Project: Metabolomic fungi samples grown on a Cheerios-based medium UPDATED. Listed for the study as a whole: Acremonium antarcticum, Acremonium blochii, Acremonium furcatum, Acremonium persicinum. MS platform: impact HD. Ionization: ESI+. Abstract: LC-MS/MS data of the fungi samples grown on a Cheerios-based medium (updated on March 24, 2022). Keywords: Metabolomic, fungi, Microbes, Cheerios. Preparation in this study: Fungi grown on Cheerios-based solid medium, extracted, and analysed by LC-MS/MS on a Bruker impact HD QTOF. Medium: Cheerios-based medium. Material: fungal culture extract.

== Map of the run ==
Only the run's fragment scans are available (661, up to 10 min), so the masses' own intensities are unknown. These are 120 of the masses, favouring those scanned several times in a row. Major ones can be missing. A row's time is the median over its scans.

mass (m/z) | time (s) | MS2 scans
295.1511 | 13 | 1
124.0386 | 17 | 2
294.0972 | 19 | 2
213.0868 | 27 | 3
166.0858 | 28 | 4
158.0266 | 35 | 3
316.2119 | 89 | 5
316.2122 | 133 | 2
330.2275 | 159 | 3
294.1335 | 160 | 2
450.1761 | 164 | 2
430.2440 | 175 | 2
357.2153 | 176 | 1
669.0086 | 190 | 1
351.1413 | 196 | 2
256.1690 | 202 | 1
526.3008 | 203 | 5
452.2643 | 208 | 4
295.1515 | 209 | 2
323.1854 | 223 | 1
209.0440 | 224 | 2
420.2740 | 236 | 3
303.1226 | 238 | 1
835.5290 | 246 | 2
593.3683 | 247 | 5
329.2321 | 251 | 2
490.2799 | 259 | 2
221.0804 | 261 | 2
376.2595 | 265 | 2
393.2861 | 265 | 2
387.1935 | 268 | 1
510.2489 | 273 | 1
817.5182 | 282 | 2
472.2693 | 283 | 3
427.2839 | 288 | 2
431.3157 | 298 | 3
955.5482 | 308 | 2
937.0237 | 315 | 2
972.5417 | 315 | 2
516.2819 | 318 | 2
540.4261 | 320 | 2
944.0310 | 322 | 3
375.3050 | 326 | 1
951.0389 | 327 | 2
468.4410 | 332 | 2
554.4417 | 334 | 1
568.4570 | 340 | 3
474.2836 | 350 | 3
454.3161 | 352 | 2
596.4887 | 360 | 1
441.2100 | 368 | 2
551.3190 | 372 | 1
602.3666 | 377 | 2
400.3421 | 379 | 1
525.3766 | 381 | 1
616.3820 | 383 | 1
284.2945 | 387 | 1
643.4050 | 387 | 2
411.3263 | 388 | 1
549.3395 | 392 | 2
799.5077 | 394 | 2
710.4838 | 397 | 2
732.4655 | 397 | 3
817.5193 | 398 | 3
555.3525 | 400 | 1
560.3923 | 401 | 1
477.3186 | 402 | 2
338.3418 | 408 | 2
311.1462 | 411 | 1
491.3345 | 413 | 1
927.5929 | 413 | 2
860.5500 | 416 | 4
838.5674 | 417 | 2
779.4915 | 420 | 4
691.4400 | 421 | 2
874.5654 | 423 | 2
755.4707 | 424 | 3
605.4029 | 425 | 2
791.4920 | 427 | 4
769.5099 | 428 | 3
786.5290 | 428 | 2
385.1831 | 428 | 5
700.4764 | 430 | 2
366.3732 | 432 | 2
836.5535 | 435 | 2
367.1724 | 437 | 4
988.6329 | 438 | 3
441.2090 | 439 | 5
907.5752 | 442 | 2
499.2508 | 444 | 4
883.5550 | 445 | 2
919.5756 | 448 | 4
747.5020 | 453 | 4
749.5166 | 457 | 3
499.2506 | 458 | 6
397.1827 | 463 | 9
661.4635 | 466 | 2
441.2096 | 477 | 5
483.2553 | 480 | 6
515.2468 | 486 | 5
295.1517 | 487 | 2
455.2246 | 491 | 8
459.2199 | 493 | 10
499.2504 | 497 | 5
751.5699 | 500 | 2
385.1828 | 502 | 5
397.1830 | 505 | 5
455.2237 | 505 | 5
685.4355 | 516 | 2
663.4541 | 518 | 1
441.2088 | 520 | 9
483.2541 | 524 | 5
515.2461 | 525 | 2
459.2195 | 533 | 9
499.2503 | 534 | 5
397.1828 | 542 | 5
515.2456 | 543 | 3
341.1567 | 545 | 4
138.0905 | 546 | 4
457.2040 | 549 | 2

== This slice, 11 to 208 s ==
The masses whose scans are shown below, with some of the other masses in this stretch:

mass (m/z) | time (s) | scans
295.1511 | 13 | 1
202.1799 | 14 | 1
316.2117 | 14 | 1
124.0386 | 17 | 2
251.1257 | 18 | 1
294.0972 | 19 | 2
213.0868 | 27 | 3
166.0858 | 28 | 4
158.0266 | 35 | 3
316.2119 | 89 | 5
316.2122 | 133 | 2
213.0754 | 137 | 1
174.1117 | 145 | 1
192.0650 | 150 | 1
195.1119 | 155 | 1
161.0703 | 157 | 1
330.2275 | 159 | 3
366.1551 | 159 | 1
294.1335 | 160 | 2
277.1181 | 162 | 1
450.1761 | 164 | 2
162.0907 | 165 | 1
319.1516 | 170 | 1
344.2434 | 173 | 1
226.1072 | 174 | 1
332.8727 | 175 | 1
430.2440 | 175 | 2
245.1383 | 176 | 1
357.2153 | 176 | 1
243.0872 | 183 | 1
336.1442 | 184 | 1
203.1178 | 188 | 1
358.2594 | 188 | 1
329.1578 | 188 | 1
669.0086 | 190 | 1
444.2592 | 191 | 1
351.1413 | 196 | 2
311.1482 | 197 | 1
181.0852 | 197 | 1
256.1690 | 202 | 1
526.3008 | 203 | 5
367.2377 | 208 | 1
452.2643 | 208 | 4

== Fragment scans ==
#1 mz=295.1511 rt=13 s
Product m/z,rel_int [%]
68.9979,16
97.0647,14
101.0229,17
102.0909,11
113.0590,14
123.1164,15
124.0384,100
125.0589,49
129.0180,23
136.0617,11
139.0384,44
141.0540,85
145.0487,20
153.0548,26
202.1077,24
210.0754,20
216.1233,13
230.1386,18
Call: Low-mass fragments fit 141.0540 C7H9O3+, 129.0180 C5H5O4+, 123.1164 C9H15+, 102.0909 C5H12NO+, 101.0229 C4H5O3+, 97.0647 C6H9O+.

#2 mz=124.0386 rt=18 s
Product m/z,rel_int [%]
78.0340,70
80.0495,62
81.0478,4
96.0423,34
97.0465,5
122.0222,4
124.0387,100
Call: [M+H]+ of C6H5NO2, probably nicotinic acid, O=C(O)c1cccnc1. Confidence 0.89. Class: Pyridines and derivatives.
Candidates for C6H5NO2 [M+H]+, with the chance of each:
- nicotinic acid, O=C(O)c1cccnc1 (89%)
- not listed (11%)
Peak assignments:
- 78.0340: C5H4N+ loss of CH2O2
- 80.0495: C5H6N+ loss of CO2
- 124.0387: C6H6NO2+ (precursor)

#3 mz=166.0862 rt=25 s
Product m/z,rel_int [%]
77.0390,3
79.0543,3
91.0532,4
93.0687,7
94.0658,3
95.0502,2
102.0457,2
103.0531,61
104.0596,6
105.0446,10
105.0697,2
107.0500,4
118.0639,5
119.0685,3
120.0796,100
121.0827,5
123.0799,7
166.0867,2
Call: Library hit: Phenylalanine; C9H11NO2; [M+H]+; NC(Cc1ccccc1)C(=O)O. Isomers are not excluded.
Peak assignments:
- 79.0543: C6H7+ from *c1ccccc1
- 91.0532: C7H7+ benzyl/tropylium
- 93.0687: C7H9+ from *Cc1ccccc1
- 103.0531: C8H7+ loss of CH5NO2
- 118.0639: C8H8N+ loss of CH4O2
- 120.0796: C8H10N+ phenylalanine immonium
- 166.0867: C9H12NO2+ (precursor)

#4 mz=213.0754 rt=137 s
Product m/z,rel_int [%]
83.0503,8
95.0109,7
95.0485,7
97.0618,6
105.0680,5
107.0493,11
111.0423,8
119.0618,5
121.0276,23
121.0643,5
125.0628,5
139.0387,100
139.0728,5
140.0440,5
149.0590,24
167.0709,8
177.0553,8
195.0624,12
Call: Ion C10H13O5+, likely [M+H]+ of C10H12O5; structure open. Confidence 0.71.
Peak assignments:
- 95.0485: C6H7O+ loss of C4H6O4
- 107.0493: C7H7O+ loss of C3H6O4
- 121.0276: C7H5O2+ loss of C3H8O3
- 121.0643: C8H9O+ loss of C2H4O4
- 139.0387: C7H7O3+ loss of C3H6O2
- 149.0590: C9H9O2+ loss of CH2O2 + H2O

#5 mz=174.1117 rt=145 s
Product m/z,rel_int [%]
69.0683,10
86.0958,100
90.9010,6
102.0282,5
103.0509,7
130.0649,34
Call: Ion C8H16NO3+, likely [M+H]+ of C8H15NO3; structure open. Confidence 0.71.
Candidates for C8H15NO3 [M+H]+, with the chance of each:
- N-Acetyl-allo-isoleucine, CCC(C)C(NC(C)=O)C(=O)O (33%)
- not listed (67%)
Peak assignments:
- 86.0958: C5H12N+ loss of C3H4O3

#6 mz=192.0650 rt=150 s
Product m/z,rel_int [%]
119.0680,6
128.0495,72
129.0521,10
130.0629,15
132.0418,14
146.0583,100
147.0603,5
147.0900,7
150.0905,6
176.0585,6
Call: Composition C10H10NO3+; not identified further. This scan alone may not settle the call.

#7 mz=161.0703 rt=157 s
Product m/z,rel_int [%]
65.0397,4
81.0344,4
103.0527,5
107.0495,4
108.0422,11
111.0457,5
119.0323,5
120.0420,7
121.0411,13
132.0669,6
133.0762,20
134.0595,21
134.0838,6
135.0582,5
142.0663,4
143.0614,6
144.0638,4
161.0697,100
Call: Ion formula probably C9H9N2O+. This scan alone may not settle the call.

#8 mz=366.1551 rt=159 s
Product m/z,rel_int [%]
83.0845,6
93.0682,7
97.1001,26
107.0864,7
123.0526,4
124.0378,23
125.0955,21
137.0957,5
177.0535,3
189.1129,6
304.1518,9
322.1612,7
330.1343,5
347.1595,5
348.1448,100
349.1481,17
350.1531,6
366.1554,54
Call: Low-mass fragments fit 125.0955 C8H13O+, 97.1001 C7H13+, 83.0845 C6H11+.

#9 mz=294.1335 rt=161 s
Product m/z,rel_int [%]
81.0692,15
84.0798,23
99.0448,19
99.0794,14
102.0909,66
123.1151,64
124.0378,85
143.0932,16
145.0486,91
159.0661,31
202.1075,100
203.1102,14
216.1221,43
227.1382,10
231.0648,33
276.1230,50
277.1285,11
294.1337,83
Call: Ion formula probably C15H20NO5+. Confidence 0.60.
Peak assignments:
- 81.0692: C6H9+
- 84.0798: C5H10N+
- 99.0794: C6H11O+ loss of C9H9NO4
- 102.0909: C5H12NO+ loss of C10H8O4
- 124.0378: C6H6NO2+ loss of C9H14O3
- 145.0486: C6H9O4+ loss of C9H11NO
- 202.1075: C9H16NO4+ loss of C6H4O
- 231.0648: C13H11O4+
- 276.1230: C15H18NO4+ loss of H2O
- 294.1337: C15H20NO5+ (precursor)

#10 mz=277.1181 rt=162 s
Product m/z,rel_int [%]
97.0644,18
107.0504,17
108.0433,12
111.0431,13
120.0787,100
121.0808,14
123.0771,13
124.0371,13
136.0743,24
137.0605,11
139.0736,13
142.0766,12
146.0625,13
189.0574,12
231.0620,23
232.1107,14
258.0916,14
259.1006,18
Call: Low-mass fragments fit 97.0644 C6H9O+.

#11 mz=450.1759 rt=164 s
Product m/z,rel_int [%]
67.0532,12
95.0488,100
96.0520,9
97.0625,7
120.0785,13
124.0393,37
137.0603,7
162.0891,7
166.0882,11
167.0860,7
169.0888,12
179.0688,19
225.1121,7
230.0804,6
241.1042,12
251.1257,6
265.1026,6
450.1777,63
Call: Low-mass fragments fit 124.0393 C6H6NO2+, 95.0488 C6H7O+, 67.0532 C5H7+.

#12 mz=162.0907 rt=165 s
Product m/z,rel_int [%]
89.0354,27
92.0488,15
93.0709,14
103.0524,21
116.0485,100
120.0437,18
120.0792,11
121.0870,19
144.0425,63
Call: Ion formula probably C10H12NO+.

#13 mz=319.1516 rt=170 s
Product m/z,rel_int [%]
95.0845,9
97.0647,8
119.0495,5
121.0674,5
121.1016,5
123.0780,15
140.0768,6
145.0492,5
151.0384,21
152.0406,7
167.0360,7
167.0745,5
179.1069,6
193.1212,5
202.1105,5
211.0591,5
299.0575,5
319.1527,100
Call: Low-mass fragments fit 97.0647 C6H9O+, 95.0845 C7H11+.

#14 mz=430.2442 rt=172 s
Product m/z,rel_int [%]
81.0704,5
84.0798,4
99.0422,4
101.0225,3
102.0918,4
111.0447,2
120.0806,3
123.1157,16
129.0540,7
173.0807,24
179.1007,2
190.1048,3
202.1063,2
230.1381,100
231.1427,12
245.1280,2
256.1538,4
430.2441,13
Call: Ion C21H36NO8+, likely [M+H]+ of C21H35NO8; structure open. Confidence 0.91.
Candidates for C21H35NO8 [M+H]+, with the chance of each:
- CCOC(=O)CCC(=O)OCCN1C(C)(C)CC(OC(=O)CCC(=O)O)CC1(C)C (in silico) (20%)
- not listed (80%)
Peak assignments:
- 81.0704: C6H9+
- 123.1157: C9H15+
- 129.0540: C6H9O3+
- 173.0807: C8H13O4+
- 230.1381: C11H20NO4+
- 430.2441: C21H36NO8+ (precursor)

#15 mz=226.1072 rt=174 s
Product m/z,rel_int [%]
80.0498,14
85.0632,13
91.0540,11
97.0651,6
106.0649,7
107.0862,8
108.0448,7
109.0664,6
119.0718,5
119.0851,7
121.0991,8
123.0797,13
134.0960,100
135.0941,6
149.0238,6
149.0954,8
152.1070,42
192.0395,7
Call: Ion C11H16NO4+, likely [M+H]+ of C11H15NO4; structure open. Confidence 0.90.
Peak assignments:
- 80.0498: C5H6N+ loss of C6H10O4
- 91.0540: C7H7+ loss of C4H9NO4
- 97.0651: C6H9O+ loss of C5H7NO3
- 106.0649: C7H8N+ loss of C4H8O4
- 108.0448: C6H6NO+ loss of C5H10O3
- 119.0851: C9H11+ loss of C2H5NO4
- 134.0960: C9H12N+ loss of C2H4O4
- 149.0954: C10H13O+ loss of CH3NO3
- 152.1070: C9H14NO+ loss of C2H2O3

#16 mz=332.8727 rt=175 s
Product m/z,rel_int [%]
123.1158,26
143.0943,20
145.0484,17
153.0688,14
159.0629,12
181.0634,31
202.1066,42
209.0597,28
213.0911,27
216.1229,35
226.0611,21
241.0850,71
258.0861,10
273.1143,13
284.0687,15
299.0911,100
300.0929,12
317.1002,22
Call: Low-mass fragments fit 123.1158 C9H15+.

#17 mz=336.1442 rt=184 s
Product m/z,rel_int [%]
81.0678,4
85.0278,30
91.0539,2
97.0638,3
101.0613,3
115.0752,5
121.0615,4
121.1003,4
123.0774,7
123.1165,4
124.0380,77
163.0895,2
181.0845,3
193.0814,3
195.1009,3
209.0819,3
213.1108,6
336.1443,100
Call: Ion C17H22NO6+, likely [M+H]+ of C17H21NO6; structure open. This scan alone may not settle the call. Confidence 0.80.
Peak assignments:
- 85.0278: C4H5O2+
- 115.0752: C6H11O2+
- 121.1003: C9H13+
- 123.1165: C9H15+
- 124.0380: C6H6NO2+
- 213.1108: C11H17O4+ loss of C6H5NO2
- 336.1443: C17H22NO6+ (precursor)

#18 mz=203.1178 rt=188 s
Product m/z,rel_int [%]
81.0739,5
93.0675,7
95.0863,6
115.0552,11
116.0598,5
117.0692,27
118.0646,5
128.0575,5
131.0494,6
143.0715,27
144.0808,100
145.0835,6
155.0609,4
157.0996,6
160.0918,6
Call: Ion formula probably C12H15N2O+. May be an in-source fragment. Confidence 0.58.
Peak assignments:
- 117.0692: C9H9+ loss of C3H6N2O
- 118.0646: C8H8N+ loss of C4H7NO
- 131.0494: C9H7O+ loss of C3H8N2
- 143.0715: C10H9N+•
- 144.0808: C10H10N+ loss of C2H5NO

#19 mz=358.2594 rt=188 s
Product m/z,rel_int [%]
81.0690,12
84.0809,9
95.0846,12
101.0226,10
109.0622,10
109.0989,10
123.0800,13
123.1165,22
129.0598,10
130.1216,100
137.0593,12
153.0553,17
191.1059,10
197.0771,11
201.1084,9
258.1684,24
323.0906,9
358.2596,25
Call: Ion C19H36NO5+, likely [M+H]+ of C19H35NO5; structure open. This scan alone may not settle the call. Confidence 0.75.
Peak assignments:
- 81.0690: C6H9+
- 84.0809: C5H10N+
- 95.0846: C7H11+
- 101.0226: C4H5O3+
- 123.1165: C9H15+
- 130.1216: C7H16NO+
- 137.0593: C8H9O2+
- 191.1059: C12H15O2+
- 258.1684: C13H24NO4+ loss of C6H12O
- 358.2596: C19H36NO5+ (precursor)

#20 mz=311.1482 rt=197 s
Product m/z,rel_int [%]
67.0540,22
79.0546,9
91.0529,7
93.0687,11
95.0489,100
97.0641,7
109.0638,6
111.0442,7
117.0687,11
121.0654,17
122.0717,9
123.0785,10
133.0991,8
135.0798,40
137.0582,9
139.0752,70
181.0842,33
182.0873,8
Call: Ion C16H23O6+, likely [M+H]+ of C16H22O6; structure open. Confidence 0.84.
Peak assignments:
- 67.0540: C5H7+
- 79.0546: C6H7+
- 91.0529: C7H7+
- 93.0687: C7H9+
- 95.0489: C6H7O+
- 97.0641: C6H9O+
- 109.0638: C7H9O+
- 111.0442: C6H7O2+
- 117.0687: C9H9+ loss of C7H14O6
- 135.0798: C9H11O+ loss of C7H12O5
- 137.0582: C8H9O2+ loss of C8H14O4
- 139.0752: C8H11O2+ loss of C8H12O4
- 181.0842: C10H13O3+ loss of C6H10O3

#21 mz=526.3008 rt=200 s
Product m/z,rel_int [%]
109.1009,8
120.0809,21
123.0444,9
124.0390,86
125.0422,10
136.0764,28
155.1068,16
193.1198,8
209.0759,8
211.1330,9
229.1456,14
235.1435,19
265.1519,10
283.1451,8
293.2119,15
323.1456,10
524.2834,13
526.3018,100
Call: Low-mass fragments fit 155.1068 C9H15O2+, 124.0390 C6H6NO2+, 120.0809 C8H10N+, 109.1009 C8H13+.

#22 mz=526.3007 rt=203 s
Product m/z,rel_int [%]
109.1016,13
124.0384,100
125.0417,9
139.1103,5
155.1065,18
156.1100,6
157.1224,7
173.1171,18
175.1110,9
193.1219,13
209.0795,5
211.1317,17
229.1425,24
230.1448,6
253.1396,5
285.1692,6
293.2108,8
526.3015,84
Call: Low-mass fragments fit 173.1171 C9H17O3+, 157.1224 C9H17O2+, 155.1065 C9H15O2+.

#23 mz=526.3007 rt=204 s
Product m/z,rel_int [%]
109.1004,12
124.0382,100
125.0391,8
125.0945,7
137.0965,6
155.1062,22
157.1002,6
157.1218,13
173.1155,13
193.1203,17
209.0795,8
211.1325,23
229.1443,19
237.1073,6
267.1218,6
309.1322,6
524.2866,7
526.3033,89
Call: Low-mass fragments fit 157.1218 C9H17O2+, 157.1002 C12H13+, 155.1062 C9H15O2+, 109.1004 C8H13+.

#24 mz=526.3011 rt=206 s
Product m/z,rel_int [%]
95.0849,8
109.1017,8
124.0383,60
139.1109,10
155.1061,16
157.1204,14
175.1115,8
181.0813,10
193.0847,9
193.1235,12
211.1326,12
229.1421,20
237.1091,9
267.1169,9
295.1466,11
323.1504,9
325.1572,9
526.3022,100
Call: Low-mass fragments fit 155.1061 C9H15O2+, 95.0849 C7H11+.

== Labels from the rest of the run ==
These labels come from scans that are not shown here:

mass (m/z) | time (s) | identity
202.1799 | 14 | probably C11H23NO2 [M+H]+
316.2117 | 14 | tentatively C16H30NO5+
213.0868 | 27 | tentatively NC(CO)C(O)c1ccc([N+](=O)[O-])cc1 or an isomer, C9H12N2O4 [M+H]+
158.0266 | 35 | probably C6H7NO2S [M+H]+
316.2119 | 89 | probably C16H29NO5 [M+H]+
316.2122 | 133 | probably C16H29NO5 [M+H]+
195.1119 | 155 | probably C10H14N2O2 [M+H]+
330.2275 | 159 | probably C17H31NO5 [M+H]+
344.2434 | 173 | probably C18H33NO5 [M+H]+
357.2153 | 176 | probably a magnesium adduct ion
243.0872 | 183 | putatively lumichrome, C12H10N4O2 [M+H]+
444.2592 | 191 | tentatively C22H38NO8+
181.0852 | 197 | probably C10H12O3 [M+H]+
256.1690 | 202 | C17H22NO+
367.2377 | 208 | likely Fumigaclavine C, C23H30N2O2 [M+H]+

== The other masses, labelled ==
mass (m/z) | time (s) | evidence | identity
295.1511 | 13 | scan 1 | unlabelled
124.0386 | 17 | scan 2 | likely nicotinic acid, C6H5NO2 [M+H]+
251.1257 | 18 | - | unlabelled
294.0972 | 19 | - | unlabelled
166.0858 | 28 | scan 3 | putatively Phenylalanine, C9H11NO2 [M+H]+
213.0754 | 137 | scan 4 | probably C10H12O5 [M+H]+
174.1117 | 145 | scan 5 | probably C8H15NO3 [M+H]+
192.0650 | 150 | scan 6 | probably C10H10NO3+
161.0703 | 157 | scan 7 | tentatively C9H9N2O+
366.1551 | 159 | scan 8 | unlabelled
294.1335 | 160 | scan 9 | tentatively C15H20NO5+
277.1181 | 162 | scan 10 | unlabelled
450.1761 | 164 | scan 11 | unlabelled
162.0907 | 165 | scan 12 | tentatively C10H12NO+
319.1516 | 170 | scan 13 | unlabelled
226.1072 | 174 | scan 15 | probably C11H15NO4 [M+H]+
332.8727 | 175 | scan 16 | unlabelled
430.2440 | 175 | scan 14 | probably C21H35NO8 [M+H]+
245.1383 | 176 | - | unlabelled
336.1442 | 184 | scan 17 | probably C17H21NO6 [M+H]+
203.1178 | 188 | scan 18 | tentatively C12H15N2O+
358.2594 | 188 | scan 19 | probably C19H35NO5 [M+H]+
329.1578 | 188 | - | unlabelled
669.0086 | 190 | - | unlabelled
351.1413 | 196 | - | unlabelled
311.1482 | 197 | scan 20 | probably C16H22O6 [M+H]+
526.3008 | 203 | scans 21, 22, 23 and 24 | unlabelled
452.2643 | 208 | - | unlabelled